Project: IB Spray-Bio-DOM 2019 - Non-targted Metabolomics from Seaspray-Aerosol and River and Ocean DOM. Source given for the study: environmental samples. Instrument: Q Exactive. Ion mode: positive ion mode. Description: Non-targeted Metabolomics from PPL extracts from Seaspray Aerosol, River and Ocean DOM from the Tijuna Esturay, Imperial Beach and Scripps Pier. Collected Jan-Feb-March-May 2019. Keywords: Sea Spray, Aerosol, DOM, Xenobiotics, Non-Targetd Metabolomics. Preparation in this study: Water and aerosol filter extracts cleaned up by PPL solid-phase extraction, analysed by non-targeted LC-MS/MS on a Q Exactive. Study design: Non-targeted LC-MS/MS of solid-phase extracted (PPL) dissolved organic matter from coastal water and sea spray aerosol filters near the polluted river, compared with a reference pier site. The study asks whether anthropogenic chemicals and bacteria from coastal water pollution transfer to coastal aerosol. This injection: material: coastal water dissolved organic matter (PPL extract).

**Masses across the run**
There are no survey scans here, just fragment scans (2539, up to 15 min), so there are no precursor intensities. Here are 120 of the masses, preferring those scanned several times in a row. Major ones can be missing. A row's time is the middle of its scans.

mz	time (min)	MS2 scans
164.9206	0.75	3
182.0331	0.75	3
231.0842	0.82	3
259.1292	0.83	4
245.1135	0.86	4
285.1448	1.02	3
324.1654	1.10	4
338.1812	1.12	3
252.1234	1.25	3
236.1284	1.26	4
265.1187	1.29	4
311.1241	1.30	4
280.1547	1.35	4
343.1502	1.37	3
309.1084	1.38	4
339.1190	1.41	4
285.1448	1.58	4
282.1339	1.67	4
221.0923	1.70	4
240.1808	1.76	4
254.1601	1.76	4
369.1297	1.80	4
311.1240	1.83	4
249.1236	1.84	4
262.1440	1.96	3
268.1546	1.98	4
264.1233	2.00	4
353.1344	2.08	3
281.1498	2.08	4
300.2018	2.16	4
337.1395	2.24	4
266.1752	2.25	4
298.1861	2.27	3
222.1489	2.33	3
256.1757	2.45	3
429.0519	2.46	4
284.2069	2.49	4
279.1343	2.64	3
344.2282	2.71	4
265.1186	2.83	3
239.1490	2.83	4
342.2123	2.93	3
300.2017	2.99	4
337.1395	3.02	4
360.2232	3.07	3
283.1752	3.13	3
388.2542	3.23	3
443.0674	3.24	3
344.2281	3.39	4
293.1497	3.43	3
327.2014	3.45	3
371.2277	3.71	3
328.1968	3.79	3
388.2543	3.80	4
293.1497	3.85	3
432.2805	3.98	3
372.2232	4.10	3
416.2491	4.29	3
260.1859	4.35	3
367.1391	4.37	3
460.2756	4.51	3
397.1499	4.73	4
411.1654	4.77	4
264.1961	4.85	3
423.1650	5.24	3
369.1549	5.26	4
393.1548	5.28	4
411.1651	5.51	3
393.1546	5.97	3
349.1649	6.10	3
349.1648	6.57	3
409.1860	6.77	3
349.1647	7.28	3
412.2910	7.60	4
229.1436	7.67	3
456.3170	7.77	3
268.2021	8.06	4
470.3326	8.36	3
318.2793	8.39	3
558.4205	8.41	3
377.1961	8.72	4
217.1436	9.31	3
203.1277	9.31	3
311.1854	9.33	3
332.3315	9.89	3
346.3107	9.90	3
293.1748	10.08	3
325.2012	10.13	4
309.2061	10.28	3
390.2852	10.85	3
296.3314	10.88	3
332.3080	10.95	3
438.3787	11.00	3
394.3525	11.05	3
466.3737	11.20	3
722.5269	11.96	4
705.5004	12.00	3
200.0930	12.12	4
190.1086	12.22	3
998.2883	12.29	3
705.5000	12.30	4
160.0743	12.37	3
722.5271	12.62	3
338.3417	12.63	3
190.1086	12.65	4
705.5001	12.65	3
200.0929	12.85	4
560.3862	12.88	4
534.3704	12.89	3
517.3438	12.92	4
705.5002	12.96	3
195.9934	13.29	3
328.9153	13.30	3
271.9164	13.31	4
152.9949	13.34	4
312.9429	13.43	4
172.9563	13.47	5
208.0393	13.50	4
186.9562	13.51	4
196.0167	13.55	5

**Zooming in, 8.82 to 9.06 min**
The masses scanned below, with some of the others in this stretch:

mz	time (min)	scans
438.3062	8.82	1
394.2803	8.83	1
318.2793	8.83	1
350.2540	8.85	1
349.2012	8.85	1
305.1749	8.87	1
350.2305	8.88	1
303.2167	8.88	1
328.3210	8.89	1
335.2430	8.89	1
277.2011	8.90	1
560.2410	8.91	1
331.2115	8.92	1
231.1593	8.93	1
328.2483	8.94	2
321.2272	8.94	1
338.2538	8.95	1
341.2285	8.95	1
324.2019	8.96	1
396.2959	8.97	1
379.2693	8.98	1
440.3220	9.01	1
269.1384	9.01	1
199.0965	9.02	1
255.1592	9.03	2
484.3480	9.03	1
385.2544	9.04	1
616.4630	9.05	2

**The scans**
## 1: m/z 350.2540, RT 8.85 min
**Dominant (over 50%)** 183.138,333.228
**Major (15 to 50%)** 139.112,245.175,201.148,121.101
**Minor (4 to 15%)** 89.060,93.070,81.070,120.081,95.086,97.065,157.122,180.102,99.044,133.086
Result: C17H36NO6+; most likely C17H32O6 as [M+NH4]+. No structure assigned.
Peak formulas, by exact mass:
- 81.070: C6H9+
- 89.060: C4H9O2+
- 93.070: C7H9+
- 95.086: C7H11+
- 97.065: C6H9O+
- 99.044: C5H7O2+
- 121.101: C9H13+
- 133.086: C6H13O3+
- 139.112: C9H15O+
- 157.122: C9H17O2+
- 180.102: C10H14NO2+
- 183.138: C11H19O2+
- 201.148: C11H21O3+
- 245.175: C13H25O4+
- 333.228: C17H33O6+ loss of NH3

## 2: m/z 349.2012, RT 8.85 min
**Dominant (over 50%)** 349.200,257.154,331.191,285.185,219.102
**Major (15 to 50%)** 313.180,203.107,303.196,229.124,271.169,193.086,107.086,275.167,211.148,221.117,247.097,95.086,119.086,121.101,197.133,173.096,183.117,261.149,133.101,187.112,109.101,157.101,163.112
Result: The ion is C20H29O5+.
Peak formulas, by exact mass:
- 95.086: C7H11+
- 107.086: C8H11+
- 109.101: C8H13+
- 119.086: C9H11+
- 121.101: C9H13+
- 133.101: C10H13+
- 157.101: C12H13+
- 163.112: C11H15O+
- 173.096: C12H13O+
- 183.117: C14H15+
- 187.112: C13H15O+
- 193.086: C11H13O3+
- 197.133: C15H17+
- 203.107: C13H15O2+
- 211.148: C16H19+
- 219.102: C13H15O3+
- 221.117: C13H17O3+
- 247.097: C14H15O4+
- 257.154: C17H21O2+ loss of C3H8O3
- 261.149: C16H21O3+ loss of C4H8O2
- 271.169: C18H23O2+ loss of C2H6O3
- 285.185: C19H25O2+ loss of CH2O2 + H2O
- 303.196: C19H27O3+ loss of CH2O2
- 313.180: C20H25O3+ loss of 2 H2O
- 331.191: C20H27O4+ loss of H2O
- 349.200: C20H29O5+ (precursor)

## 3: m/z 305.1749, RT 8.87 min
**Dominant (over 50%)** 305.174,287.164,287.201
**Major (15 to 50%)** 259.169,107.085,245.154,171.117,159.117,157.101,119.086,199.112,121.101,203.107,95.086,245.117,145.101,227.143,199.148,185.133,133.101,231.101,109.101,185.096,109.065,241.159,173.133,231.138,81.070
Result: The ion is C18H25O4+.
Peak formulas, by exact mass:
- 81.070: C6H9+
- 95.086: C7H11+
- 107.085: C8H11+
- 109.065: C7H9O+
- 109.101: C8H13+
- 119.086: C9H11+
- 121.101: C9H13+
- 133.101: C10H13+
- 145.101: C11H13+
- 157.101: C12H13+
- 159.117: C12H15+
- 171.117: C13H15+
- 173.133: C13H17+
- 185.096: C13H13O+
- 185.133: C14H17+
- 199.112: C14H15O+
- 199.148: C15H19+
- 203.107: C13H15O2+
- 227.143: C16H19O+ loss of C2H6O3
- 231.101: C14H15O3+ loss of C4H10O
- 231.138: C15H19O2+ loss of C3H6O2
- 241.159: C17H21O+ loss of CH2O2 + H2O
- 245.117: C15H17O3+ loss of C3H8O
- 245.154: C16H21O2+ loss of C2H4O2
- 259.169: C17H23O2+ loss of CH2O2
- 287.164: C18H23O3+ loss of H2O
- 305.174: C18H25O4+ (precursor)

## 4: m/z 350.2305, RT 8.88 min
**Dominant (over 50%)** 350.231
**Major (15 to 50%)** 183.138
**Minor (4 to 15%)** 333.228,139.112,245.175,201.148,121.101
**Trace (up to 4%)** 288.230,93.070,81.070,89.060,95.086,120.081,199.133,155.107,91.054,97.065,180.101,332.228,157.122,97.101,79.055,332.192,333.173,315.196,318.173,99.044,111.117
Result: Ion formula probably C18H33NNaO4+. A better scan would help confirm this.
Chance of each structure for C18H33NO4 [M+Na]+:
- 10-nitrooleic acid, CCCCCCCCC(=CCCCCCCCC(=O)O)[N+](=O)[O-] 7%
- 9-nitrooctadecenoic acid, CCCCCCCCC=C(CCCCCCCC(=O)O)[N+](=O)[O-] 3%
- not listed 90%
Peak formulas, by exact mass:
- 79.055: C6H7+
- 81.070: C6H9+
- 91.054: C7H7+
- 93.070: C7H9+
- 95.086: C7H11+
- 97.065: C6H9O+
- 97.101: C7H13+
- 99.044: C5H7O2+
- 111.117: C8H15+
- 120.081: C8H10N+
- 121.101: C9H13+
- 139.112: C9H15O+
- 155.107: C9H15O2+
- 157.122: C9H17O2+
- 180.101: C10H14NO2+
- 183.138: C11H19O2+
- 199.133: C11H19O3+
- 201.148: C11H21O3+
- 245.175: C13H25O4+
- 288.230: C17H31NNaO+ loss of CH2O3
- 350.231: C18H33NNaO4+ (precursor)

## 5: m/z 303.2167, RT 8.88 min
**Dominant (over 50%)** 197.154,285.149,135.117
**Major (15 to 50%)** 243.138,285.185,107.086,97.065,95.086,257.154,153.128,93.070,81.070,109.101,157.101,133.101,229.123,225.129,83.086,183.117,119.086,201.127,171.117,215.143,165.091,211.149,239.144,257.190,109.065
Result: C16H31O5+; most likely C16H30O5 as [M+H]+. No structure assigned.
Peak formulas, by exact mass:
- 81.070: C6H9+
- 83.086: C6H11+
- 93.070: C7H9+
- 95.086: C7H11+
- 97.065: C6H9O+
- 107.086: C8H11+
- 109.065: C7H9O+
- 109.101: C8H13+
- 119.086: C9H11+
- 133.101: C10H13+
- 135.117: C10H15+
- 153.128: C10H17O+
- 157.101: C12H13+
- 165.091: C10H13O2+
- 171.117: C13H15+
- 197.154: C12H21O2+
- 201.127: C14H17O+
- 215.143: C15H19O+

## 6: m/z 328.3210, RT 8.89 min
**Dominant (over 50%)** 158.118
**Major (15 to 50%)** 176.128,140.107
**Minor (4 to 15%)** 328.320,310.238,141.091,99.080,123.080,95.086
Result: C20H42NO2+; most likely C20H42NO2 as [M]+. No structure assigned.
Chance of each structure for C20H42NO2 [M]+:
- CCCCCCCC[N+](C)(C)CCCCCCCCCC(=O)O (in silico) 17%
- not listed 83%
Peak formulas, by exact mass:
- 95.086: C7H11+
- 99.080: C6H11O+
- 123.080: C8H11O+
- 140.107: C8H14NO+
- 141.091: C8H13O2+
- 158.118: C8H16NO2+
- 328.320: C20H42NO2+ (precursor)

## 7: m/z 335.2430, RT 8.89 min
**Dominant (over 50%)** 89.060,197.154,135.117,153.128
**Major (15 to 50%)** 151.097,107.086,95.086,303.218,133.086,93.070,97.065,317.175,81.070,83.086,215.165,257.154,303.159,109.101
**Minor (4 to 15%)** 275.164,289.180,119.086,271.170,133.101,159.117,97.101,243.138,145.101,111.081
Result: C17H35O6+; most likely C17H34O6 as [M+H]+. No structure assigned.
Peak formulas, by exact mass:
- 81.070: C6H9+
- 83.086: C6H11+
- 89.060: C4H9O2+
- 93.070: C7H9+
- 95.086: C7H11+
- 97.065: C6H9O+
- 97.101: C7H13+
- 107.086: C8H11+
- 109.101: C8H13+
- 111.081: C7H11O+
- 119.086: C9H11+
- 133.086: C6H13O3+
- 133.101: C10H13+
- 135.117: C10H15+
- 145.101: C11H13+
- 151.097: C6H15O4+
- 153.128: C10H17O+
- 159.117: C12H15+
- 215.165: C12H23O3+
- 303.218: C16H31O5+ loss of CH4O

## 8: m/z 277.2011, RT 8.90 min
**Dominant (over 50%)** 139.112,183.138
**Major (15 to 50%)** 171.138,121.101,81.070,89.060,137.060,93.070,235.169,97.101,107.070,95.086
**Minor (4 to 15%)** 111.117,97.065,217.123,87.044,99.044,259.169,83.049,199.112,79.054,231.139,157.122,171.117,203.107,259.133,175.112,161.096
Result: C14H29O5+; most likely C14H28O5 as [M+H]+. No structure assigned. Class: Fatty Acyls.
Peak formulas, by exact mass:
- 79.054: C6H7+
- 81.070: C6H9+
- 83.049: C5H7O+
- 87.044: C4H7O2+
- 89.060: C4H9O2+
- 93.070: C7H9+
- 95.086: C7H11+
- 97.065: C6H9O+
- 97.101: C7H13+
- 99.044: C5H7O2+
- 107.070: C4H11O3+
- 111.117: C8H15+
- 121.101: C9H13+
- 137.060: C8H9O2+
- 139.112: C9H15O+
- 157.122: C9H17O2+
- 161.096: C11H13O+
- 171.138: C10H19O2+
- 175.112: C12H15O+
- 183.138: C11H19O2+

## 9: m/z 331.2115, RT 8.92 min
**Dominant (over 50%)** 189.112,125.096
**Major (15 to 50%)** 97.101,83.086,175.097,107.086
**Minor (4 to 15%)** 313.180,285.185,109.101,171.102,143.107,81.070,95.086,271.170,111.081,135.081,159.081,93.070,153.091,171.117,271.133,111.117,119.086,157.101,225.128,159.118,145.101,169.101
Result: C17H31O6+; most likely C17H30O6 as [M+H]+. No structure assigned.
Peak formulas, by exact mass:
- 81.070: C6H9+
- 83.086: C6H11+
- 93.070: C7H9+
- 95.086: C7H11+
- 97.101: C7H13+
- 107.086: C8H11+
- 109.101: C8H13+
- 111.081: C7H11O+
- 111.117: C8H15+
- 119.086: C9H11+
- 125.096: C8H13O+
- 135.081: C9H11O+
- 143.107: C8H15O2+
- 145.101: C11H13+
- 153.091: C9H13O2+
- 157.101: C12H13+
- 159.081: C11H11O+
- 159.118: C12H15+
- 169.101: C13H13+
- 171.102: C9H15O3+
- 171.117: C13H15+
- 175.097: C8H15O4+
- 189.112: C9H17O4+

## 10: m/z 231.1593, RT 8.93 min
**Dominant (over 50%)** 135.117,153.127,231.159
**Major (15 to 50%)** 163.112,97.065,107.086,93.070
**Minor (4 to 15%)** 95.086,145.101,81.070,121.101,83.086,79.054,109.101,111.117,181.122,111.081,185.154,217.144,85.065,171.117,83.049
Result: [M+H]+ of C12H22O4; a weak lead is 11-methoxy-11-oxoundecanoic acid, COC(=O)CCCCCCCCCC(=O)O or something close to it.
Chance of each structure for C12H22O4 [M+H]+:
- 11-methoxy-11-oxoundecanoic acid, COC(=O)CCCCCCCCCC(=O)O 16%
- Dodecanedioic acid, O=C(O)CCCCCCCCCCC(=O)O 13%
- not listed 71%
Peak formulas, by exact mass:
- 79.054: C6H7+
- 81.070: C6H9+
- 83.049: C5H7O+
- 83.086: C6H11+
- 85.065: C5H9O+
- 93.070: C7H9+
- 95.086: C7H11+
- 97.065: C6H9O+
- 107.086: C8H11+
- 109.101: C8H13+
- 111.081: C7H11O+
- 111.117: C8H15+
- 121.101: C9H13+
- 135.117: C10H15+
- 145.101: C11H13+
- 153.127: C10H17O+ loss of C2H6O3
- 163.112: C11H15O+
- 181.122: C11H17O2+
- 185.154: C11H21O2+ loss of CH2O2
- 217.144: C11H21O4+ loss of CH2
- 231.159: C12H23O4+ (precursor)

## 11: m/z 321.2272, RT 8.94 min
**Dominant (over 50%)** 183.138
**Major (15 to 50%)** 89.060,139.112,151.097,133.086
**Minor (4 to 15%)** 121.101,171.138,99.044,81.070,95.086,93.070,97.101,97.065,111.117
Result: C16H33O6+; most likely C16H32O6 as [M+H]+. No structure assigned.
Peak formulas, by exact mass:
- 81.070: C6H9+
- 89.060: C4H9O2+
- 93.070: C7H9+
- 95.086: C7H11+
- 97.065: C6H9O+
- 97.101: C7H13+
- 99.044: C5H7O2+
- 111.117: C8H15+
- 121.101: C9H13+
- 133.086: C6H13O3+
- 139.112: C9H15O+
- 151.097: C6H15O4+
- 171.138: C10H19O2+

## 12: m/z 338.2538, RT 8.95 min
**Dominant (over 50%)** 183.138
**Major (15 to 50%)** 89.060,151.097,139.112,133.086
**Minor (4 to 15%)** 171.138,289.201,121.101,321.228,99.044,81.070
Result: Appears at about the same time as scan 11, and together they fit one molecule, C16H32O6, as [M+H]+ there and [M+NH4]+ here. That would make the ion C16H36NO6+.
Peak formulas, by exact mass:
- 81.070: C6H9+
- 89.060: C4H9O2+
- 99.044: C5H7O2+
- 121.101: C9H13+
- 133.086: C6H13O3+
- 139.112: C9H15O+
- 151.097: C6H15O4+
- 171.138: C10H19O2+
- 183.138: C11H19O2+
- 289.201: C15H29O5+
- 321.228: C16H33O6+ loss of NH3

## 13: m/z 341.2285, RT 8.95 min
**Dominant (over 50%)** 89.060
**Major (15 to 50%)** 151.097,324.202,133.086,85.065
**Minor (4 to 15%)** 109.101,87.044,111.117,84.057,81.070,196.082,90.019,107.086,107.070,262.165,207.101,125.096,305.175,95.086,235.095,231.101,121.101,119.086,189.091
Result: Mass differences fit NH3 to 324.202. Low-mass fragments fit 151.097 C6H15O4+, 133.086 C6H13O3+, 125.096 C8H13O+, 111.117 C8H15+, 109.101 C8H13+, 107.086 C8H11+, 107.070 C4H11O3+, 89.060 C4H9O2+, 87.044 C4H7O2+, 85.065 C5H9O+, 81.070 C6H9+. Candidate ion formulas, none certain: C14H33N2O7+, score 0.47.

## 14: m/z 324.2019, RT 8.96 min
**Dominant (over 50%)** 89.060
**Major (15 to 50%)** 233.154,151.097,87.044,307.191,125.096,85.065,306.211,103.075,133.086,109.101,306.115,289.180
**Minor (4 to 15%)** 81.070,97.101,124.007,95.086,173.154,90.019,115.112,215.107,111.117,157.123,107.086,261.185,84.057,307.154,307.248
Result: Ion formula probably C14H30NO7+. Another ion of the same compound would help confirm this.
Peak formulas, by exact mass:
- 81.070: C6H9+
- 85.065: C5H9O+
- 87.044: C4H7O2+
- 89.060: C4H9O2+
- 90.019: C2H4NO3+
- 95.086: C7H11+
- 97.101: C7H13+
- 103.075: C5H11O2+
- 107.086: C8H11+
- 109.101: C8H13+
- 111.117: C8H15+
- 115.112: C7H15O+
- 125.096: C8H13O+
- 133.086: C6H13O3+
- 151.097: C6H15O4+
- 157.123: C9H17O2+
- 173.154: C10H21O2+

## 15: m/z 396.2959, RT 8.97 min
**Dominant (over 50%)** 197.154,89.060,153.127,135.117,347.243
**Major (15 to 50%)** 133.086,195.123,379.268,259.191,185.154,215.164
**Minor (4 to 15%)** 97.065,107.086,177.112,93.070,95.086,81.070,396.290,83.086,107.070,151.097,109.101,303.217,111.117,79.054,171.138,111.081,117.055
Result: C19H42NO7+; most likely C19H38O7 as [M+NH4]+. No structure assigned. Class: Fatty Acyls.
Chance of each structure for C19H38O7 [M+NH4]+:
- COC(=O)CCCCCCCCCOCCOCCOCCOCCO (in silico) 10%
- not listed 90%
Peak formulas, by exact mass:
- 79.054: C6H7+
- 81.070: C6H9+
- 83.086: C6H11+
- 89.060: C4H9O2+
- 93.070: C7H9+
- 95.086: C7H11+
- 97.065: C6H9O+
- 107.070: C4H11O3+
- 107.086: C8H11+
- 109.101: C8H13+
- 111.081: C7H11O+
- 111.117: C8H15+
- 117.055: C5H9O3+
- 133.086: C6H13O3+
- 135.117: C10H15+
- 151.097: C6H15O4+
- 153.127: C10H17O+
- 171.138: C10H19O2+
- 177.112: C8H17O4+
- 185.154: C11H21O2+
- 195.123: C8H19O5+
- 197.154: C12H21O2+
- 215.164: C12H23O3+
- 303.217: C16H31O5+
- 347.243: C18H35O6+
- 379.268: C19H39O7+ loss of NH3

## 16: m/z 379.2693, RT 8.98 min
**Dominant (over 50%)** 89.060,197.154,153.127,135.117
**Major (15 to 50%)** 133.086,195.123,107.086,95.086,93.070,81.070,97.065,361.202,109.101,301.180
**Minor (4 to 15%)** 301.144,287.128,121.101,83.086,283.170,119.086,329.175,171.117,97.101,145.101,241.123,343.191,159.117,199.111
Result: Appears at about the same time as scan 15, and the two masses fit one molecule, C19H38O7, as [M+NH4]+ there and [M+H]+ here. The ion is then C19H39O7+.
Peak formulas, by exact mass:
- 81.070: C6H9+
- 83.086: C6H11+
- 89.060: C4H9O2+
- 93.070: C7H9+
- 95.086: C7H11+
- 97.065: C6H9O+
- 97.101: C7H13+
- 107.086: C8H11+
- 109.101: C8H13+
- 119.086: C9H11+
- 121.101: C9H13+
- 133.086: C6H13O3+
- 135.117: C10H15+
- 145.101: C11H13+
- 153.127: C10H17O+
- 159.117: C12H15+
- 171.117: C13H15+
- 195.123: C8H19O5+
- 197.154: C12H21O2+
- 199.111: C14H15O+

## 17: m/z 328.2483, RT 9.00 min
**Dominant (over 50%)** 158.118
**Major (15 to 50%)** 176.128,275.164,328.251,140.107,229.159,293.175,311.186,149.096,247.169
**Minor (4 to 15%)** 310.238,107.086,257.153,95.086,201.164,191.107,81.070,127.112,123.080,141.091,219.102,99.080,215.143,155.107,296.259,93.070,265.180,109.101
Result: Likely CC(C)CC1NC(=O)CCCCCCCC(C)OC(=O)CC1O or a close isomer (C18H33NO4, [M+H]+).
Peak formulas, by exact mass:
- 81.070: C6H9+
- 93.070: C7H9+
- 95.086: C7H11+
- 99.080: C6H11O+
- 107.086: C8H11+
- 109.101: C8H13+
- 123.080: C8H11O+
- 127.112: C8H15O+
- 140.107: C8H14NO+
- 141.091: C8H13O2+
- 149.096: C10H13O+
- 155.107: C9H15O2+
- 158.118: C8H16NO2+
- 176.128: C8H18NO3+
- 201.164: C15H21+
- 215.143: C15H19O+
- 229.159: C16H21O+
- 247.169: C16H23O2+
- 265.180: C16H25O3+
- 310.238: C18H32NO3+ loss of H2O
- 328.251: C18H34NO4+ (precursor)

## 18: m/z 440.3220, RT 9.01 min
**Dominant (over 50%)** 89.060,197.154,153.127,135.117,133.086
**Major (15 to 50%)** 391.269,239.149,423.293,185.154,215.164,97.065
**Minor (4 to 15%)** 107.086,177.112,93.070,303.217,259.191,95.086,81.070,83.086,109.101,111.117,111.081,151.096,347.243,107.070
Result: C21H46NO8+; most likely C21H42O8 as [M+NH4]+. No structure assigned.
Peak formulas, by exact mass:
- 81.070: C6H9+
- 83.086: C6H11+
- 89.060: C4H9O2+
- 93.070: C7H9+
- 95.086: C7H11+
- 97.065: C6H9O+
- 107.070: C4H11O3+
- 107.086: C8H11+
- 109.101: C8H13+
- 111.081: C7H11O+
- 111.117: C8H15+
- 133.086: C6H13O3+
- 135.117: C10H15+
- 151.096: C6H15O4+
- 153.127: C10H17O+
- 177.112: C8H17O4+
- 185.154: C11H21O2+
- 197.154: C12H21O2+
- 215.164: C12H23O3+
- 239.149: C10H23O6+
- 347.243: C18H35O6+
- 391.269: C20H39O7+

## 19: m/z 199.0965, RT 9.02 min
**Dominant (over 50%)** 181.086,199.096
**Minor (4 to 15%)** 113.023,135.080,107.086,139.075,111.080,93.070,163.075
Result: The ion is C10H15O4+.
Peak formulas, by exact mass:
- 93.070: C7H9+
- 107.086: C8H11+ loss of C2H4O4
- 111.080: C7H11O+ loss of C3H4O3
- 113.023: C5H5O3+ loss of C5H10O
- 135.080: C9H11O+ loss of CH2O2 + H2O
- 139.075: C8H11O2+ loss of C2H4O2
- 163.075: C10H11O2+ loss of 2 H2O
- 181.086: C10H13O3+ loss of H2O
- 199.096: C10H15O4+ (precursor)

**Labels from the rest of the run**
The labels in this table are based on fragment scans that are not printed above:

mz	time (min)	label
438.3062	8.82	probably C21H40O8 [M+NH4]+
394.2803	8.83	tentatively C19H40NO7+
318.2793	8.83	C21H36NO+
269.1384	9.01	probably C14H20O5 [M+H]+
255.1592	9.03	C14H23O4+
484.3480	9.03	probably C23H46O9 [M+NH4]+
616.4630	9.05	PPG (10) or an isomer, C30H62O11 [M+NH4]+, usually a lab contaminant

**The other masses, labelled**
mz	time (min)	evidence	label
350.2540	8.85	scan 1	probably C17H32O6 [M+NH4]+
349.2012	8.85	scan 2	C20H29O5+
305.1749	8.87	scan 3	C18H25O4+
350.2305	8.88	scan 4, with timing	probably [M+Na]+ of the molecule that gives 328.2483 (likely CC(C)CC1NC(=O)CCCCCCCC(C)OC(=O)CC1O or an isomer)
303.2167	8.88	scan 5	probably C16H30O5 [M+H]+
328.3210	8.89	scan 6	probably C20H42NO2 [M]+
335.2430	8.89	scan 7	probably C17H34O6 [M+H]+
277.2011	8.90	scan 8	probably C14H28O5 [M+H]+
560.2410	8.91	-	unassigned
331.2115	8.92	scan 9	probably C17H30O6 [M+H]+
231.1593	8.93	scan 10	tentatively 11-methoxy-11-oxoundecanoic acid or an isomer, C12H22O4 [M+H]+
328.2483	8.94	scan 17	likely CC(C)CC1NC(=O)CCCCCCCC(C)OC(=O)CC1O or an isomer, C18H33NO4 [M+H]+
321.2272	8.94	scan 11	probably C16H32O6 [M+H]+
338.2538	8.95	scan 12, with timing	probably [M+NH4]+ of the molecule that gives 321.2272 (C16H32O6)
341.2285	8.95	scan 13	unassigned
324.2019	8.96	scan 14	tentatively C14H30NO7+
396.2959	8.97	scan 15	probably C19H38O7 [M+NH4]+
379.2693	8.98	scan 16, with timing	probably [M+H]+ of the molecule that gives 396.2959 (C19H38O7)
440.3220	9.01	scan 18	probably C21H42O8 [M+NH4]+
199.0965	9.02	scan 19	C10H15O4+
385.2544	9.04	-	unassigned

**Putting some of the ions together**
- At 8.94 min, 2 masses probably come from one molecule, likely CC(C)CC1NC(=O)CCCCCCCC(C)OC(=O)CC1O or an isomer (C18H33NO4): 328.2483 [M+H]+ and 350.2305 [M+Na]+.
- At 8.94 min, 2 masses probably come from one molecule, C16H32O6: 321.2272 [M+H]+ and 338.2538 [M+NH4]+.
- At 8.97 min, 2 masses probably come from one molecule, C19H38O7: 396.2959 [M+NH4]+ and 379.2693 [M+H]+.